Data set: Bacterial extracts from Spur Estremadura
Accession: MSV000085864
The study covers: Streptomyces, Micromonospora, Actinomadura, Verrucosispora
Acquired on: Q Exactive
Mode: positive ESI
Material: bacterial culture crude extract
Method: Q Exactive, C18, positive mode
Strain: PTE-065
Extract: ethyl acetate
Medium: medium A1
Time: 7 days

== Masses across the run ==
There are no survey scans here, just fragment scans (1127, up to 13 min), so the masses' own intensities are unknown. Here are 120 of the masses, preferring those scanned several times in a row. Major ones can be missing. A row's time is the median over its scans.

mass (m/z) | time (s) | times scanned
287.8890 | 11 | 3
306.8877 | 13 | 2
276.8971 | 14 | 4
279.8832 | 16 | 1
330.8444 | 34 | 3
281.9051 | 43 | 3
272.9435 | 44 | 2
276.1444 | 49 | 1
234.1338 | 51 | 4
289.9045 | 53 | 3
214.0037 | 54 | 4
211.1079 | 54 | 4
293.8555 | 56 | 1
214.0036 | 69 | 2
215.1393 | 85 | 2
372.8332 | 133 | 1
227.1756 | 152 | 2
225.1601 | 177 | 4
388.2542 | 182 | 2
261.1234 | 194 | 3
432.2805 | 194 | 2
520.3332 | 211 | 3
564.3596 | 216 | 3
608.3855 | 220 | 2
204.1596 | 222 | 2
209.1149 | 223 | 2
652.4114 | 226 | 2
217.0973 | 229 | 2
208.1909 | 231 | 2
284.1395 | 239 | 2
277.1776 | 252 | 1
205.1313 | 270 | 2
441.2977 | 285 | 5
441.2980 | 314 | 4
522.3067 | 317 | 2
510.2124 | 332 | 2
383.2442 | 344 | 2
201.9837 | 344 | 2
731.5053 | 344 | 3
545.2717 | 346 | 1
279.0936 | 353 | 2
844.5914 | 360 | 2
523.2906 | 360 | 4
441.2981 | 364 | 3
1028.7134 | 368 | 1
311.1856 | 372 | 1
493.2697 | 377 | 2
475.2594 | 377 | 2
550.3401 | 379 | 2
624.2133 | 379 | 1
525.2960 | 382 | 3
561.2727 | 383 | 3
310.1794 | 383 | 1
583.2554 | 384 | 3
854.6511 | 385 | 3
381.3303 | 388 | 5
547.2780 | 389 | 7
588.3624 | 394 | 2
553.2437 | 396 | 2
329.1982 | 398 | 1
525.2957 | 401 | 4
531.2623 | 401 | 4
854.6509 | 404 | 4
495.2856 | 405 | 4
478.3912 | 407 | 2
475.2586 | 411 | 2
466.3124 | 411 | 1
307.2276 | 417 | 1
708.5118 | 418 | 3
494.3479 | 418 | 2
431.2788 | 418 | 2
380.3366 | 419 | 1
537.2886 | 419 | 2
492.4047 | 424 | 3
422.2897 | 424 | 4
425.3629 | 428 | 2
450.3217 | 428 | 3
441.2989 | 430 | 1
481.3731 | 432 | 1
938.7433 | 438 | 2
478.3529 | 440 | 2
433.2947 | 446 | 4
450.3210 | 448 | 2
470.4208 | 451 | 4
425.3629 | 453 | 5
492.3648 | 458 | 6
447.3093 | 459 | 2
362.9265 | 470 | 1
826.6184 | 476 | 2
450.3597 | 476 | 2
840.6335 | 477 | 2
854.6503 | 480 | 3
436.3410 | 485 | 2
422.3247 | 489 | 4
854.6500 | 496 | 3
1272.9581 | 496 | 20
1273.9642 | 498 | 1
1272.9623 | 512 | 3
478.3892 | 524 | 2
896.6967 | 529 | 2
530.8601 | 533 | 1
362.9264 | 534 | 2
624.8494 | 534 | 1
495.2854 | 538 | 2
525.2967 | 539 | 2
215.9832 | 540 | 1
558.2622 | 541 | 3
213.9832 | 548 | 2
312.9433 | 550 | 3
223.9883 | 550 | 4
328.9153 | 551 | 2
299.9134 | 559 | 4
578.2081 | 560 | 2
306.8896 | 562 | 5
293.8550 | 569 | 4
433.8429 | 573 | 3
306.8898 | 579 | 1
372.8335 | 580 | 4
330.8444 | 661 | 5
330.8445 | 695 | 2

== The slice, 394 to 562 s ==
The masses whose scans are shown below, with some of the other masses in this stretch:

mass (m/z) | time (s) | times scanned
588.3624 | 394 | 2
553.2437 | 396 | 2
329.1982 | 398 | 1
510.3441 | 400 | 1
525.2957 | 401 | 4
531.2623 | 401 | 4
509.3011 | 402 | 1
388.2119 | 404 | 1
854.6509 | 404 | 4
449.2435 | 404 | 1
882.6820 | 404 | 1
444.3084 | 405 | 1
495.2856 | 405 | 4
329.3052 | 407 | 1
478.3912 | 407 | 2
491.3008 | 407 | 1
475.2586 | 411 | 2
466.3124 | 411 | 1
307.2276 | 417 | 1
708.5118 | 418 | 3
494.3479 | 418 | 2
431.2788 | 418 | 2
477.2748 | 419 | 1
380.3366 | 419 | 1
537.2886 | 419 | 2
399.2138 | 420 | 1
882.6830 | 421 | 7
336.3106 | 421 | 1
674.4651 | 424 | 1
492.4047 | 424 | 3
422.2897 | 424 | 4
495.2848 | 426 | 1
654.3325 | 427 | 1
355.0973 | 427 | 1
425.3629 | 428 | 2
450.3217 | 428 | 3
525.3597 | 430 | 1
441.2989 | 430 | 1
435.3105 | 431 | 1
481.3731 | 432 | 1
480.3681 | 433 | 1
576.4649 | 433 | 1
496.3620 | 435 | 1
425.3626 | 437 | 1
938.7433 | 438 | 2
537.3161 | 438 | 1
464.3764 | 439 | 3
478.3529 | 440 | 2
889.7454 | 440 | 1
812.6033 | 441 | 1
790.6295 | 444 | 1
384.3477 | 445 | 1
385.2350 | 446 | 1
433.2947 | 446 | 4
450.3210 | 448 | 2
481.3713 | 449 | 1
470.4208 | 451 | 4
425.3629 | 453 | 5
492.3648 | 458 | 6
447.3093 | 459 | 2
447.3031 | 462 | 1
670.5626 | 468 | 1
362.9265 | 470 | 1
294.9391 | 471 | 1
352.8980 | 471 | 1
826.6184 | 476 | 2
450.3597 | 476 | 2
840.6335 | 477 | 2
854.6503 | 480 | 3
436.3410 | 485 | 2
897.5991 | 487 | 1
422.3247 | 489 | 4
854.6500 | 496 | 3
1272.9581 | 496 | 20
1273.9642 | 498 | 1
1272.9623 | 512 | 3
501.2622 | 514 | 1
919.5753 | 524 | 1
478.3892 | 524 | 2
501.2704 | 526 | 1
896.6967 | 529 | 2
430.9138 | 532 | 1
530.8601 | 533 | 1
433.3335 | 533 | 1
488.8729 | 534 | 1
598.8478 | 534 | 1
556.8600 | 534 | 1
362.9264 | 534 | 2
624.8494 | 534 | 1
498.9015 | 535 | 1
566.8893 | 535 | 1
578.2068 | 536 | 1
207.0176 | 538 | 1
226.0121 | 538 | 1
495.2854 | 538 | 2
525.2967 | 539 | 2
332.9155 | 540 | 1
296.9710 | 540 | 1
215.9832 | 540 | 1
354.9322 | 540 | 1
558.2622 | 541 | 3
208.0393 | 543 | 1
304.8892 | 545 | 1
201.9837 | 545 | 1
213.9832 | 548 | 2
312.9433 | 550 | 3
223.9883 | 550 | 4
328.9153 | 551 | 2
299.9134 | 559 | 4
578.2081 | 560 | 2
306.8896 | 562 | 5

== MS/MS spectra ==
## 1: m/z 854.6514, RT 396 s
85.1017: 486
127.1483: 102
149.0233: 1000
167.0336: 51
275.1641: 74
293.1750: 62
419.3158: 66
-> Ion C52H88NO8+, likely [2M+NH4]+ of C26H42O4; structure open. (p = 0.75). Class: Benzene and substituted derivatives. Another ion of the same compound would help confirm this.
Annotated peaks:
419.3158 C26H43O4+
293.1750 C17H25O4+
275.1641 C17H23O3+
167.0336 C8H7O4+
149.0233 C8H5O3+
127.1483 C9H19+
85.1017 C6H13+

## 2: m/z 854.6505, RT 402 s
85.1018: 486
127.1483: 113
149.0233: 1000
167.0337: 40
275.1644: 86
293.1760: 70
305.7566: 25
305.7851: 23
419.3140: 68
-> Ion C52H88NO8+, likely [2M+NH4]+ of C26H42O4; structure open. (p = 0.84). Class: Benzene and substituted derivatives. Another ion of the same compound would help confirm this.
Annotated peaks:
293.1760 C17H25O4+
275.1644 C17H23O3+
149.0233 C8H5O3+
127.1483 C9H19+
85.1018 C6H13+

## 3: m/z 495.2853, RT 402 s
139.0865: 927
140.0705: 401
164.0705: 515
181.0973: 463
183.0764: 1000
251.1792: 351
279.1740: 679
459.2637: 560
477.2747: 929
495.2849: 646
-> C29H38N2O5, [M+H]+, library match (level 2). SMILES CCC1C(C)CC2C3CC4=CCC(=O)c5c(O)[nH]c(c5O)CCCNC(=O)C=CCC4C3C3OC3C12 Stereochemistry is not determined.
Annotated peaks:
495.2849 precursor
477.2747 C29H37N2O4+ loss of H2O
459.2637 C29H35N2O3+ loss of 2 H2O
279.1740 C20H23O+
251.1792 C19H23+
183.0764 C8H11N2O3+
181.0973 C9H13N2O2+
164.0705 C9H10NO2+
140.0705 C7H10NO2+
139.0865 C7H11N2O+

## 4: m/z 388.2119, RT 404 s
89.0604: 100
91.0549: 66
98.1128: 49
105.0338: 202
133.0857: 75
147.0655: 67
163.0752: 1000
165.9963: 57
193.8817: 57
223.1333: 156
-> Ion formula C22H30NO5+; adduct and structure open. (p = 0.96).
Annotated peaks:
223.1333 C13H19O3+
163.0752 C10H11O2+
147.0655 C6H11O4+
105.0338 C7H5O+
91.0549 C7H7+

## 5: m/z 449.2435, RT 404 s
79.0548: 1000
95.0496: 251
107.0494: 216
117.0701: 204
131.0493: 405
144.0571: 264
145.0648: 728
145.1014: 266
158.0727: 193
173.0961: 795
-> Ranked ion formulas (unconfirmed): C27H33N2O4+, score 0.73. If right, neutral C27H32N2O4, [M+H]+. Under C27H33N2O4+: fragments: 173.0961 C12H13O+, 145.1014 C11H13+, 145.0648 C10H9O+, 131.0493 C9H7O+, 117.0701 C9H9+, 107.0494 C7H7O+, 95.0496 C6H7O+, 79.0548 C6H7+.

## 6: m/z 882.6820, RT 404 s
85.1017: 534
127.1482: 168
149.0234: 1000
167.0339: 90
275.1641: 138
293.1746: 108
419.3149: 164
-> Fragments with one fitting formula: 127.1482 C9H19+, 85.1017 C6H13+.

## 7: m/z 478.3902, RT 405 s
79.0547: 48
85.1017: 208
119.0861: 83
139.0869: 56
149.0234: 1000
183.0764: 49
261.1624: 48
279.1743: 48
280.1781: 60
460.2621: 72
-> Ion formula C29H52NO4+; adduct and structure open. (p = 0.96). Class: Benzene and substituted derivatives. This scan alone may not settle the call.
Annotated peaks:
149.0234 C8H5O3+
119.0861 C9H11+
85.1017 C6H13+
79.0547 C6H7+

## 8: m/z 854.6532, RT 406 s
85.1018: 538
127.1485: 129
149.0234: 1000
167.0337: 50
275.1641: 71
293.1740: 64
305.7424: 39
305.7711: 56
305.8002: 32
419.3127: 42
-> Tentative composition C52H88NO8+. Another ion of the same compound would help confirm this. (p = 0.67).
Annotated peaks:
293.1740 C17H25O4+
275.1641 C17H23O3+
167.0337 C8H7O4+
149.0234 C8H5O3+
127.1485 C9H19+
85.1018 C6H13+

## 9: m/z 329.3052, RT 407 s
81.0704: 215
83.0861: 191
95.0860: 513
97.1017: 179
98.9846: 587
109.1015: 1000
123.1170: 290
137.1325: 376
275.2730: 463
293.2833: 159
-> Tentative composition C20H41O3+. (p = 0.90).
Annotated peaks:
293.2833 C20H37O+ loss of 2 H2O
275.2730 C20H35+ loss of 3 H2O
137.1325 C10H17+
123.1170 C9H15+
109.1015 C8H13+
97.1017 C7H13+
95.0860 C7H11+
83.0861 C6H11+
81.0704 C6H9+

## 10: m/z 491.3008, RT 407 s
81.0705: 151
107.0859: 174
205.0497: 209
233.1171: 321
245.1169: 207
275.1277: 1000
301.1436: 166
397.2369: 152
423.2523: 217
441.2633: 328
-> Ion formula C28H43O7+; adduct and structure open. (p = 0.96).
Annotated peaks:
441.2633 C27H37O5+
423.2523 C27H35O4+
397.2369 C25H33O4+
301.1436 C18H21O4+
275.1277 C16H19O4+
245.1169 C15H17O3+
233.1171 C14H17O3+
205.0497 C11H9O4+
107.0859 C8H11+
81.0705 C6H9+

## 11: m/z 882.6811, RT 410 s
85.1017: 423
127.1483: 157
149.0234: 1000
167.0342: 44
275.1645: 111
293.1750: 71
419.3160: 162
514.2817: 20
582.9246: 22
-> Fragments with one fitting formula: 127.1483 C9H19+, 85.1017 C6H13+.

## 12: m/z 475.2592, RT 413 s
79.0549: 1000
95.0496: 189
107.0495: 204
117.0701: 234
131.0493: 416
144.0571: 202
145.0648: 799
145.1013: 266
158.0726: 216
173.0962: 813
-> Ranked ion formulas (unconfirmed): C29H35N2O4+, score 0.59. If right, neutral C29H34N2O4, [M+H]+. Under C29H35N2O4+: assigned product ions: 173.0962 C12H13O+, 145.1013 C11H13+, 145.0648 C10H9O+, 131.0493 C9H7O+, 117.0701 C9H9+, 107.0495 C7H7O+, 95.0496 C6H7O+, 79.0549 C6H7+.

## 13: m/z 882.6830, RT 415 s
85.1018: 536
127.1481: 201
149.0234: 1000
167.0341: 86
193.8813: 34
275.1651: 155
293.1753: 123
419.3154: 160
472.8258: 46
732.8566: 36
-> Fragments with one fitting formula: 127.1481 C9H19+, 85.1018 C6H13+.

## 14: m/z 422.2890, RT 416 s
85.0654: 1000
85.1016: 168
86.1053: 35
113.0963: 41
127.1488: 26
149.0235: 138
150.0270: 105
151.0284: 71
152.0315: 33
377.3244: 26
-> Ion C24H40NO5+, likely [M+NH4]+ of C24H36O5; structure open. (p = 0.73).
Annotated peaks:
149.0235 C8H5O3+
113.0963 C7H13O+
85.1016 C6H13+
85.0654 C5H9O+

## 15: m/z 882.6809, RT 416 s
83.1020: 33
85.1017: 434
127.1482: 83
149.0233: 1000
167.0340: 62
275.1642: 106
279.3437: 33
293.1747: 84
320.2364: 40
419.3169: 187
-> Fragments with one fitting formula: 127.1482 C9H19+, 85.1017 C6H13+.

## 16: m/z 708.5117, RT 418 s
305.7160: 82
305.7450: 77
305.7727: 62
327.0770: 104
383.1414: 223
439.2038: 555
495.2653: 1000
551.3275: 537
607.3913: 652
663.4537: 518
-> Precursor loses C2H7N to 663.4537. Ranked ion formulas (unconfirmed): C44H71NO4P+, score 0.15.

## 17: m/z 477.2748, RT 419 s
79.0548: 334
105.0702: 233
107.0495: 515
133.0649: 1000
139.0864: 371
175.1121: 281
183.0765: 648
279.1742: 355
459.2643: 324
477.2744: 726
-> Tentative composition C29H37N2O4+. (p = 0.57).
Annotated peaks:
477.2744 precursor
459.2643 C29H35N2O3+ loss of H2O
279.1742 C20H23O+
183.0765 C8H11N2O3+
175.1121 C12H15O+
139.0864 C7H11N2O+
133.0649 C9H9O+
107.0495 C7H7O+
105.0702 C8H9+
79.0548 C6H7+

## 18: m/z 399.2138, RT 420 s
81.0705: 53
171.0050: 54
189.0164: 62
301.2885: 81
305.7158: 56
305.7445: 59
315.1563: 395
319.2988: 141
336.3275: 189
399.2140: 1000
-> Ion C22H32NaO5+, likely [M+Na]+ of C22H32O5; structure open. (p = 0.94). Class: Benzene and substituted derivatives.
Annotated peaks:
399.2140 precursor
315.1563 C17H24NaO4+ loss of C5H8O
189.0164 C8H6NaO4+
81.0705 C6H9+
Ranked candidates for C22H32O5 [M+Na]+:
1-O-nonyl 2-O-(oxolan-2-ylmethyl) benzene-1,2-dicarboxylate, CCCCCCCCCOC(=O)c1ccccc1C(=O)OCC1CCCO1 (46%)
none of these (54%)

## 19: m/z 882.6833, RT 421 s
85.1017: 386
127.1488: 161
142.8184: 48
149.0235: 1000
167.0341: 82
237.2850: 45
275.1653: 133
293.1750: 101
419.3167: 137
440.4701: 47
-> Fragments with one fitting formula: 127.1488 C9H19+, 85.1017 C6H13+.

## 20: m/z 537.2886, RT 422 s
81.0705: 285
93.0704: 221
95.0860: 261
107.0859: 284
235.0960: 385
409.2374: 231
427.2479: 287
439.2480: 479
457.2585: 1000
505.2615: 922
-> Ion C29H45O7S+, likely [M+H]+ of C29H44O7S; structure open. (p = 0.91).
Annotated peaks:
505.2615 C28H41O6S+ loss of CH4O
457.2585 C27H37O6+
439.2480 C27H35O5+
427.2479 C26H35O5+
409.2374 C26H33O4+
235.0960 C13H15O4+
107.0859 C8H11+
95.0860 C7H11+
93.0704 C7H9+
81.0705 C6H9+

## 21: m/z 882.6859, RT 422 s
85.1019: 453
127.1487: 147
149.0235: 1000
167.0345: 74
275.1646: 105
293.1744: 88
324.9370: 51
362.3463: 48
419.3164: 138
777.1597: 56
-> Fragments with one fitting formula: 127.1487 C9H19+, 85.1019 C6H13+.

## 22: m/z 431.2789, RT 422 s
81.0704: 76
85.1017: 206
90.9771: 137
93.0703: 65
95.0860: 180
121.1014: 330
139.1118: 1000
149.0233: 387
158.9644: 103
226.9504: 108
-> Ranked ion formulas (unconfirmed): C26H39O5+, score 0.83. If right, neutral C26H38O5, [M+H]+. Under C26H39O5+: peaks explained: 149.0233 C8H5O3+, 139.1118 C9H15O+, 121.1014 C9H13+, 95.0860 C7H11+, 93.0703 C7H9+, 85.1017 C6H13+, 81.0704 C6H9+.

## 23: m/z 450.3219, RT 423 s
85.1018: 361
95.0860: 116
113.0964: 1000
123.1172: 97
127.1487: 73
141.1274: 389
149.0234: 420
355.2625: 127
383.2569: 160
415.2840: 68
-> Ion C26H44NO5+, likely [M+NH4]+ of C26H40O5; structure open. (p = 0.82). Class: Benzene and substituted derivatives.
Annotated peaks:
415.2840 C26H39O4+ loss of H2O + NH3
383.2569 C25H35O3+
355.2625 C24H35O2+
149.0234 C8H5O3+
141.1274 C9H17O+
127.1487 C9H19+
123.1172 C9H15+
113.0964 C7H13O+
95.0860 C7H11+
85.1018 C6H13+

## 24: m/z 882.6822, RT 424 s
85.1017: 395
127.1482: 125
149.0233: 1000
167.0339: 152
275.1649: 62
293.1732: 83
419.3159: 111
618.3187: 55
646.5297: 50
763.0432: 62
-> Fragments with one fitting formula: 127.1482 C9H19+, 85.1017 C6H13+.

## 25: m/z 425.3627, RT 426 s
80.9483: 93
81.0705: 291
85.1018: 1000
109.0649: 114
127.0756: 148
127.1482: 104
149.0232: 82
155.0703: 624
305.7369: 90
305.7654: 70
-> Likely DINCH, CC(C)CCCCCCOC(=O)C1CCCCC1C(=O)OCCCCCCC(C)C (C26H48O4, [M+H]+). (p = 0.81). Class: Fatty Acyls.
Annotated peaks:
155.0703 C8H11O3+
127.1482 C9H19+ from *CCCCCCC(C)C
127.0756 C7H11O2+
109.0649 C7H9O+
85.1018 C6H13+ from *CCCC(C)C
81.0705 C6H9+
Ranked candidates for C26H48O4 [M+H]+:
DINCH, CC(C)CCCCCCOC(=O)C1CCCCC1C(=O)OCCCCCCC(C)C (81%)
dinonyl cyclohexane-1,2-dicarboxylate, CCCCCCCCCOC(=O)C1CCCCC1C(=O)OCCCCCCCCC (4%)
none of these (15%)

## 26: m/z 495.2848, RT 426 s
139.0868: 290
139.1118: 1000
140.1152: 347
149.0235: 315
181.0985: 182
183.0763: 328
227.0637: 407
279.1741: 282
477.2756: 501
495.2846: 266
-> Likely CCC1C(C)CC2C3CC4=CCC(=O)c5c(O)[nH]c(c5O)CCCNC(=O)C=CCC4C3C3OC3C12 (C29H38N2O5, [M+H]+). (p = 0.77).
Annotated peaks:
495.2846 precursor
477.2756 C29H37N2O4+ loss of H2O
279.1741 C20H23O+
183.0763 C8H11N2O3+
149.0235 C8H5O3+
139.1118 C9H15O+
139.0868 C7H11N2O+
Ranked candidates for C29H38N2O5 [M+H]+:
CCC1C(C)CC2C3CC4=CCC(=O)c5c(O)[nH]c(c5O)CCCNC(=O)C=CCC4C3C3OC3C12 (77%)
none of these (23%)

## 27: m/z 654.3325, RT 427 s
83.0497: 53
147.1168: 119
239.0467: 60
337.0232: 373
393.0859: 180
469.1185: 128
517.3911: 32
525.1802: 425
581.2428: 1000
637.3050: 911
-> Tentatively CC(C)(C)c1ccc(OP2(=O)OCC3(CO2)COP(=O)(Oc2ccc(C(C)(C)C)cc2C(C)(C)C)OC3)c(C(C)(C)C)c1 (C33H50O8P2, [M+NH4]+). (p = 0.66). Class: Organic phosphoric acids and derivatives.
Annotated peaks:
637.3050 C33H51O8P2+ loss of NH3
581.2428 C29H43O8P2+ loss of C4H11N
525.1802 C25H35O8P2+
469.1185 C21H27O8P2+
393.0859 C15H23O8P2+
337.0232 C11H15O8P2+
239.0467 C11H12O4P+
147.1168 C11H15+
83.0497 C5H7O+
Ranked candidates for C33H50O8P2 [M+NH4]+:
CC(C)(C)c1ccc(OP2(=O)OCC3(CO2)COP(=O)(Oc2ccc(C(C)(C)C)cc2C(C)(C)C)OC3)c(C(C)(C)C)c1 (66%)
none of these (34%)

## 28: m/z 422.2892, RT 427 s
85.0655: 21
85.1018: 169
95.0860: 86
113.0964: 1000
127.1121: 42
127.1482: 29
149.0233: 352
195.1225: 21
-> Tentative composition C24H40NO5+. This scan alone may not settle the call. (p = 0.84).
Annotated peaks:
149.0233 C8H5O3+
127.1121 C8H15O+
113.0964 C7H13O+
95.0860 C7H11+
85.1018 C6H13+

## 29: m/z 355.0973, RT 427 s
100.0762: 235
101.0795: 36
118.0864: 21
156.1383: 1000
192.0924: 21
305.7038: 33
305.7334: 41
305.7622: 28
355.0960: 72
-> Fragments with one fitting formula: 100.0762 C5H10NO+. Ranked ion formulas (unconfirmed): C17H21Cl2N2O2+, score 0.32; C11H19N2O11+, score 0.08.

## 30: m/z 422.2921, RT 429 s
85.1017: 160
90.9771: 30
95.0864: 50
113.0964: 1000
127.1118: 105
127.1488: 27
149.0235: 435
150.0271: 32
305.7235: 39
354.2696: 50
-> Tentative composition C24H40NO5+. This scan alone may not settle the call. (p = 0.70).
Annotated peaks:
149.0235 C8H5O3+
127.1118 C8H15O+
113.0964 C7H13O+
95.0864 C7H11+
85.1017 C6H13+

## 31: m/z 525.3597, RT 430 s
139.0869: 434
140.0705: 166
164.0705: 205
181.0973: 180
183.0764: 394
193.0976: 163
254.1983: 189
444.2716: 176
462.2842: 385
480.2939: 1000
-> Fragments with one fitting formula: 139.0869 C7H11N2O+.

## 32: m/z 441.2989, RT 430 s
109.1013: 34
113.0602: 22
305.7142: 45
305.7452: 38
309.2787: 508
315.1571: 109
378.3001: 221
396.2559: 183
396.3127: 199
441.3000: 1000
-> Tentative composition C28H41O4+. This scan alone may not settle the call.

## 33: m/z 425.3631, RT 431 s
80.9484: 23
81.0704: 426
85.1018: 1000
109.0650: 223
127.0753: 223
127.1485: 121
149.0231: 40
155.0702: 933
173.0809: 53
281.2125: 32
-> Likely DINCH, CC(C)CCCCCCOC(=O)C1CCCCC1C(=O)OCCCCCCC(C)C (C26H48O4, [M+H]+). (p = 0.82). Class: Fatty Acyls.
Annotated peaks:
173.0809 C8H13O4+
155.0702 C8H11O3+
127.1485 C9H19+ from *CCCCCCC(C)C
127.0753 C7H11O2+
109.0650 C7H9O+
85.1018 C6H13+ from *CCCC(C)C
81.0704 C6H9+
Ranked candidates for C26H48O4 [M+H]+:
DINCH, CC(C)CCCCCCOC(=O)C1CCCCC1C(=O)OCCCCCCC(C)C (82%)
dinonyl cyclohexane-1,2-dicarboxylate, CCCCCCCCCOC(=O)C1CCCCC1C(=O)OCCCCCCCCC (4%)
none of these (14%)

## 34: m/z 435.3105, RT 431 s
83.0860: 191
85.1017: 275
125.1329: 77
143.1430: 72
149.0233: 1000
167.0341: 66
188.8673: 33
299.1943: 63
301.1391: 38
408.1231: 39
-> Tentative composition C26H43O5+. Another ion of the same compound would help confirm this. (p = 0.66).
Annotated peaks:
167.0341 C8H7O4+
149.0233 C8H5O3+
143.1430 C9H19O+
125.1329 C9H17+
85.1017 C6H13+
83.0860 C6H11+

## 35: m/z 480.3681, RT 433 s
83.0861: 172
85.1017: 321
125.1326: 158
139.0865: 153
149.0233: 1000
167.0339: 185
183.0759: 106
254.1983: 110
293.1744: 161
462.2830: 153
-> Ion C28H50NO5+, likely [M+NH4]+ of C28H46O5; structure open. (p = 0.91).
Annotated peaks:
293.1744 C17H25O4+
167.0339 C8H7O4+
149.0233 C8H5O3+
125.1326 C9H17+
85.1017 C6H13+
83.0861 C6H11+

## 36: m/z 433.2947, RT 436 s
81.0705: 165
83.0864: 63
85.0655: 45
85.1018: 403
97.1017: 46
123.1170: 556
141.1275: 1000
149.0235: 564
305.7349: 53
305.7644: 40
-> Ion C26H41O5+, likely [M+H]+ of C26H40O5; structure open. (p = 0.83). Class: Benzene and substituted derivatives.
Annotated peaks:
149.0235 C8H5O3+
141.1275 C9H17O+
123.1170 C9H15+
97.1017 C7H13+
85.1018 C6H13+
85.0655 C5H9O+
83.0864 C6H11+
81.0705 C6H9+

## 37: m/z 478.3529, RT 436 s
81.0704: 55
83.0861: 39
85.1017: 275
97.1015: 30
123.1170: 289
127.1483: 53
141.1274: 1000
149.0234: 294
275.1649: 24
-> Tentative composition C28H48NO5+. (p = 0.81).
Annotated peaks:
149.0234 C8H5O3+
141.1274 C9H17O+
127.1483 C9H19+
123.1170 C9H15+
85.1017 C6H13+
81.0704 C6H9+

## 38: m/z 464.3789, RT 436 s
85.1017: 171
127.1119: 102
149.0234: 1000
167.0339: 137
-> Fragments with one fitting formula: 127.1119 C8H15O+, 85.1017 C6H13+.

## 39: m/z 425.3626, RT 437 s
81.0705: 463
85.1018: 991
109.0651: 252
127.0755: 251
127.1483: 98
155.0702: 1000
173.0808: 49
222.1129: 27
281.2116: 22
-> Likely DINCH, CC(C)CCCCCCOC(=O)C1CCCCC1C(=O)OCCCCCCC(C)C (C26H48O4, [M+H]+). (p = 0.82). Class: Fatty Acyls.
Annotated peaks:
173.0808 C8H13O4+
155.0702 C8H11O3+
127.1483 C9H19+ from *CCCCCCC(C)C
127.0755 C7H11O2+
109.0651 C7H9O+
85.1018 C6H13+ from *CCCC(C)C
81.0705 C6H9+
Ranked candidates for C26H48O4 [M+H]+:
DINCH, CC(C)CCCCCCOC(=O)C1CCCCC1C(=O)OCCCCCCC(C)C (82%)
dinonyl cyclohexane-1,2-dicarboxylate, CCCCCCCCCOC(=O)C1CCCCC1C(=O)OCCCCCCCCC (4%)
none of these (14%)

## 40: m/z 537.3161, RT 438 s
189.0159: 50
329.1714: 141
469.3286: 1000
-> Ranked ion formulas (unconfirmed): C24H51NaO9P+, score 0.64. If right, neutral C24H51O9P, [M+Na]+. Under C24H51NaO9P+: assigned ions: 469.3286 C23H50O7P+, 329.1714 C13H30O7P+.

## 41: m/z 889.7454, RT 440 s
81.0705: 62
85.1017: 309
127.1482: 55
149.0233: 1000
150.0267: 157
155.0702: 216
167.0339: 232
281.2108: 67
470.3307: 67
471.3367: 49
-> Fragments with one fitting formula: 127.1482 C9H19+, 85.1017 C6H13+, 81.0705 C6H9+.

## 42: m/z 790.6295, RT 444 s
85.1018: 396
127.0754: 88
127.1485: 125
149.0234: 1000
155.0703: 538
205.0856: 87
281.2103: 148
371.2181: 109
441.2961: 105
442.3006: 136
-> Fragments with one fitting formula: 127.1485 C9H19+, 127.0754 C7H11O2+, 85.1018 C6H13+.

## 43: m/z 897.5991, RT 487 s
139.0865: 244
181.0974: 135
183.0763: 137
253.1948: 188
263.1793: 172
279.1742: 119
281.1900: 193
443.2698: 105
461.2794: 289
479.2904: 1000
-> Not annotated.

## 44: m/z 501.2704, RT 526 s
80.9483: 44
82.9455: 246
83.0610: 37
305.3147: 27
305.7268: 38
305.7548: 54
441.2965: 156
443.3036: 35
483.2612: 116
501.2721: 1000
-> Tentative composition C29H38N2NaO4+. Another ion of the same compound would help confirm this.

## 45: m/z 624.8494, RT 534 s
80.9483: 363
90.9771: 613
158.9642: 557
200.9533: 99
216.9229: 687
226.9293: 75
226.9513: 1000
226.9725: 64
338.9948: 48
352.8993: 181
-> Likely inorganic or metal-containing ion. (p = 0.80)

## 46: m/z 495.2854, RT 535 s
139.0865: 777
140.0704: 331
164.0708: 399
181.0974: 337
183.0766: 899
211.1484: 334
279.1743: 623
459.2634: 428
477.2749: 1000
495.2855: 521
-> [M+H]+ of C29H38N2O5; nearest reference CCC1C(C)CC2C3CC4=CCC(=O)c5c(O)[nH]c(c5O)CCCNC(=O)C=CCC4C3C3OC3C12, or a close isomer.
Annotated peaks:
495.2855 precursor
477.2749 C29H37N2O4+ loss of H2O
459.2634 C29H35N2O3+ loss of 2 H2O
279.1743 C20H23O+
211.1484 C16H19+
183.0766 C8H11N2O3+
181.0974 C9H13N2O2+
164.0708 C9H10NO2+
140.0704 C7H10NO2+
139.0865 C7H11N2O+

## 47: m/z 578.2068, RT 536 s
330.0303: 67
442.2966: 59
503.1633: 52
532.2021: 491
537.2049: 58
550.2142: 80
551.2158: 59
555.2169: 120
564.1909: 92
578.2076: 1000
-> Precursor loses CO to 550.2142, CH2O2 to 532.2021.

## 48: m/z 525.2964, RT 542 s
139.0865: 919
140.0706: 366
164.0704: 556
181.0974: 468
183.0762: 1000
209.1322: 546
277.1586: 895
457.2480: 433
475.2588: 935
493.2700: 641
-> Ion C30H41N2O6+, likely [M+H]+ of C30H40N2O6; structure open. (p = 0.85). Class: Prenol lipids.
Annotated peaks:
493.2700 C29H37N2O5+ loss of CH4O
475.2588 C29H35N2O4+
457.2480 C29H33N2O3+
277.1586 C20H21O+
209.1322 C16H17+
183.0762 C8H11N2O3+
181.0974 C9H13N2O2+
164.0704 C9H10NO2+
140.0706 C7H10NO2+
139.0865 C7H11N2O+
Ranked candidates for C30H40N2O6 [M+H]+:
Ikarugamycin epoxide, COC(C)C1C(C)CC2C3CC4C=CC(=O)C5=C(O)C(CCCNC(=O)C=CCC4C2C2OC2C31)NC5=O (10%)
COC(C)C1C(C)CC2C3CC4C=CC(=O)C56CC(CCNC(=O)C=CCC4C3C3OC3C21)C(NC5=O)O6 (8%)
COC(C)C1C(C)CC2C3CC4C=CC(=O)C5=C(O)C(CCCNC(=O)C=CCC4C3C3OC3C21)NC5=O (in silico) (5%)
none of these (77%)

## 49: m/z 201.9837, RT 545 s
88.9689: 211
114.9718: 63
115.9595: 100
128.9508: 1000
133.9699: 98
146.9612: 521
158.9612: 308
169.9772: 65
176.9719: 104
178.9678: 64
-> Likely inorganic or metal-containing ion. (p = 0.80)

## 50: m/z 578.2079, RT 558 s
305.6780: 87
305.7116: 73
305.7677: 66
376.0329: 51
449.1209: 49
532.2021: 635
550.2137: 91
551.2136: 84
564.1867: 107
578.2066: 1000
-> Precursor loses CO to 550.2137, CH2O2 to 532.2021.

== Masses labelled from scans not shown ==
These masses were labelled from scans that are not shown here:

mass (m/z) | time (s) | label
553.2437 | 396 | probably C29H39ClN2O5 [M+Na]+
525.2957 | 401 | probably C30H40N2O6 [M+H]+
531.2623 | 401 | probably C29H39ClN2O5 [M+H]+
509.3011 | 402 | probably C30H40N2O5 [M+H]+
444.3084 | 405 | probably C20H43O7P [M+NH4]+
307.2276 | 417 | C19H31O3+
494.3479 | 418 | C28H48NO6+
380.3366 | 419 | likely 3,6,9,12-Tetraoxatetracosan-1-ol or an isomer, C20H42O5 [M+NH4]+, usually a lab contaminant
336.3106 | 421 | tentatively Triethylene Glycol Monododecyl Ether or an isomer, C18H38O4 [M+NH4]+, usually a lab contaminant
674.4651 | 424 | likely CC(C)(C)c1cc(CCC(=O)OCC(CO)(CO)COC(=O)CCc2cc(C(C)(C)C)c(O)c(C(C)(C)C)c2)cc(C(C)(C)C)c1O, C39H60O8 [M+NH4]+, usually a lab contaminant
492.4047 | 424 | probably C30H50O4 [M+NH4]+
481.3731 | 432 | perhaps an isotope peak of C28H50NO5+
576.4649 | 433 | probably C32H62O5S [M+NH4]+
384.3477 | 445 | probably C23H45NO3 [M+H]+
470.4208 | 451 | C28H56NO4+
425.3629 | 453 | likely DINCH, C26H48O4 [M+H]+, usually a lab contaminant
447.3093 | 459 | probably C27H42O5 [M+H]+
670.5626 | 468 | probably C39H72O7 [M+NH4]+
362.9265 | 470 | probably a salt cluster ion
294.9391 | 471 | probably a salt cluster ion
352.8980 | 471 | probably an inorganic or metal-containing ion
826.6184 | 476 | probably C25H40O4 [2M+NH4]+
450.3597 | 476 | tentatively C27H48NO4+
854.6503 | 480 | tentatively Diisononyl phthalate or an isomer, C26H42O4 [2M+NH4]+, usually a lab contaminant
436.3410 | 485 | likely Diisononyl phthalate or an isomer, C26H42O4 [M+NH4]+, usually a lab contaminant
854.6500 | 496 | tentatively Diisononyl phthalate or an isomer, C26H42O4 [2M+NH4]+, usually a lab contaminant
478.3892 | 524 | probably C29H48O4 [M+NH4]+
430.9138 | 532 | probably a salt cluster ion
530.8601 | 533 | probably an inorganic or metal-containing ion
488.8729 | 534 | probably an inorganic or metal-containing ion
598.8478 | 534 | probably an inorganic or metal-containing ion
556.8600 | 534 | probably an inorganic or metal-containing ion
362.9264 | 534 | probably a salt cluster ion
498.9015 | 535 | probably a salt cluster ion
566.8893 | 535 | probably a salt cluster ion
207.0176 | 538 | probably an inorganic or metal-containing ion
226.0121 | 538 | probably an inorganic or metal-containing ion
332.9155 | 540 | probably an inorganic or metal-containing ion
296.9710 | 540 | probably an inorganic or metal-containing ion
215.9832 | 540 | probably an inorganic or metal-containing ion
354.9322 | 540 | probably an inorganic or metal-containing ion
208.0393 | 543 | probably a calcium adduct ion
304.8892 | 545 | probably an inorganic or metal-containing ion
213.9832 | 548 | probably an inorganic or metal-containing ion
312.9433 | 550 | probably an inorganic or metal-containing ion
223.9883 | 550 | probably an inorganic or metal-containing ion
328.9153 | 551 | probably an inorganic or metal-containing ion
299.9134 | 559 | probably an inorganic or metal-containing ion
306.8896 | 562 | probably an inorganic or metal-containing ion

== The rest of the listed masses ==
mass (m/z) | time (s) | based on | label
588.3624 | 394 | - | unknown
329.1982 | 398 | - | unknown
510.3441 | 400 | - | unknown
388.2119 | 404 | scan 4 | C22H30NO5+
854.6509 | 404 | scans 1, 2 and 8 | probably C26H42O4 [2M+NH4]+
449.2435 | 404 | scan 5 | unknown
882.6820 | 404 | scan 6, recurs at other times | unknown (perhaps background, or a peak's tail)
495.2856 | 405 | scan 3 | putatively CCC1C(C)CC2C3CC4=CCC(=O)c5c(O)[nH]c(c5O)CCCNC(=O)C=CCC4C3C3OC3C12, C29H38N2O5 [M+H]+
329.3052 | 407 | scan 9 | tentatively C20H41O3+
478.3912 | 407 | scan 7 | probably C29H52NO4+
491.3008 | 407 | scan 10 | C28H43O7+
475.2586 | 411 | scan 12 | unknown
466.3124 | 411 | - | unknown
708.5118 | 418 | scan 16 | unknown
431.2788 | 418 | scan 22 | unknown
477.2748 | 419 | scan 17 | tentatively C29H37N2O4+
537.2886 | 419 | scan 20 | probably C29H44O7S [M+H]+
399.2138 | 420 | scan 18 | probably C22H32O5 [M+Na]+
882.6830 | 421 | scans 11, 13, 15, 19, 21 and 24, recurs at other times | unknown (perhaps background, or a peak's tail)
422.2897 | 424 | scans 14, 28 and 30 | probably C24H36O5 [M+NH4]+
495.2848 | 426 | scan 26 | likely CCC1C(C)CC2C3CC4=CCC(=O)c5c(O)[nH]c(c5O)CCCNC(=O)C=CCC4C3C3OC3C12, C29H38N2O5 [M+H]+
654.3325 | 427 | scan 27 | tentatively CC(C)(C)c1ccc(OP2(=O)OCC3(CO2)COP(=O)(Oc2ccc(C(C)(C)C)cc2C(C)(C)C)OC3)c(C(C)(C)C)c1, C33H50O8P2 [M+NH4]+, usually a lab contaminant
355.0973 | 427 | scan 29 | unknown
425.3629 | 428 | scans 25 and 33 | likely DINCH, C26H48O4 [M+H]+, usually a lab contaminant
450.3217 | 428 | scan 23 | probably C26H40O5 [M+NH4]+
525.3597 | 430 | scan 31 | unknown
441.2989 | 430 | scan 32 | tentatively C28H41O4+
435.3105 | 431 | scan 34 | tentatively C26H43O5+
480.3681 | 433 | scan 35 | probably C28H46O5 [M+NH4]+
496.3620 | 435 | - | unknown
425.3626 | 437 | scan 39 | likely DINCH, C26H48O4 [M+H]+, usually a lab contaminant
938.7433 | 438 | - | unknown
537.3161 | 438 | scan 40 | unknown
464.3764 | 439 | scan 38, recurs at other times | unknown (perhaps background, or a peak's tail)
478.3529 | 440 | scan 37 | tentatively C28H48NO5+
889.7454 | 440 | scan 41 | unknown
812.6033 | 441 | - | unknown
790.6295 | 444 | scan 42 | unknown
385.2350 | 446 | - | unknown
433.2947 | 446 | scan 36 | probably C26H40O5 [M+H]+
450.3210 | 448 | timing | probably [M+NH4]+ of the molecule that gives 433.2947 (C26H40O5)
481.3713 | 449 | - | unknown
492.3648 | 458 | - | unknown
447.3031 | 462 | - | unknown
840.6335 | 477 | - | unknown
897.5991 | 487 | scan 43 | unknown
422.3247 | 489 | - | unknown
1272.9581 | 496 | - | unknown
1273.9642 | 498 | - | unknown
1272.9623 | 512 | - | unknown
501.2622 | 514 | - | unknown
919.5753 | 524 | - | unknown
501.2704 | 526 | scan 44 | tentatively C29H38N2NaO4+
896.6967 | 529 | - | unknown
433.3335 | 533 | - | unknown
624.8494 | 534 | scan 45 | probably an inorganic or metal-containing ion
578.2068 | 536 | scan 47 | unknown
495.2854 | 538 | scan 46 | tentatively CCC1C(C)CC2C3CC4=CCC(=O)c5c(O)[nH]c(c5O)CCCNC(=O)C=CCC4C3C3OC3C12 or an isomer, C29H38N2O5 [M+H]+
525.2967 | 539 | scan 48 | probably C30H40N2O6 [M+H]+
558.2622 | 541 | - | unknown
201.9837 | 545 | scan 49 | probably an inorganic or metal-containing ion
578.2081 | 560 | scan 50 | unknown

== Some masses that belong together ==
- At 446 s, 2 masses probably come from one molecule, C26H40O5: 433.2947 [M+H]+ and 450.3210 [M+NH4]+.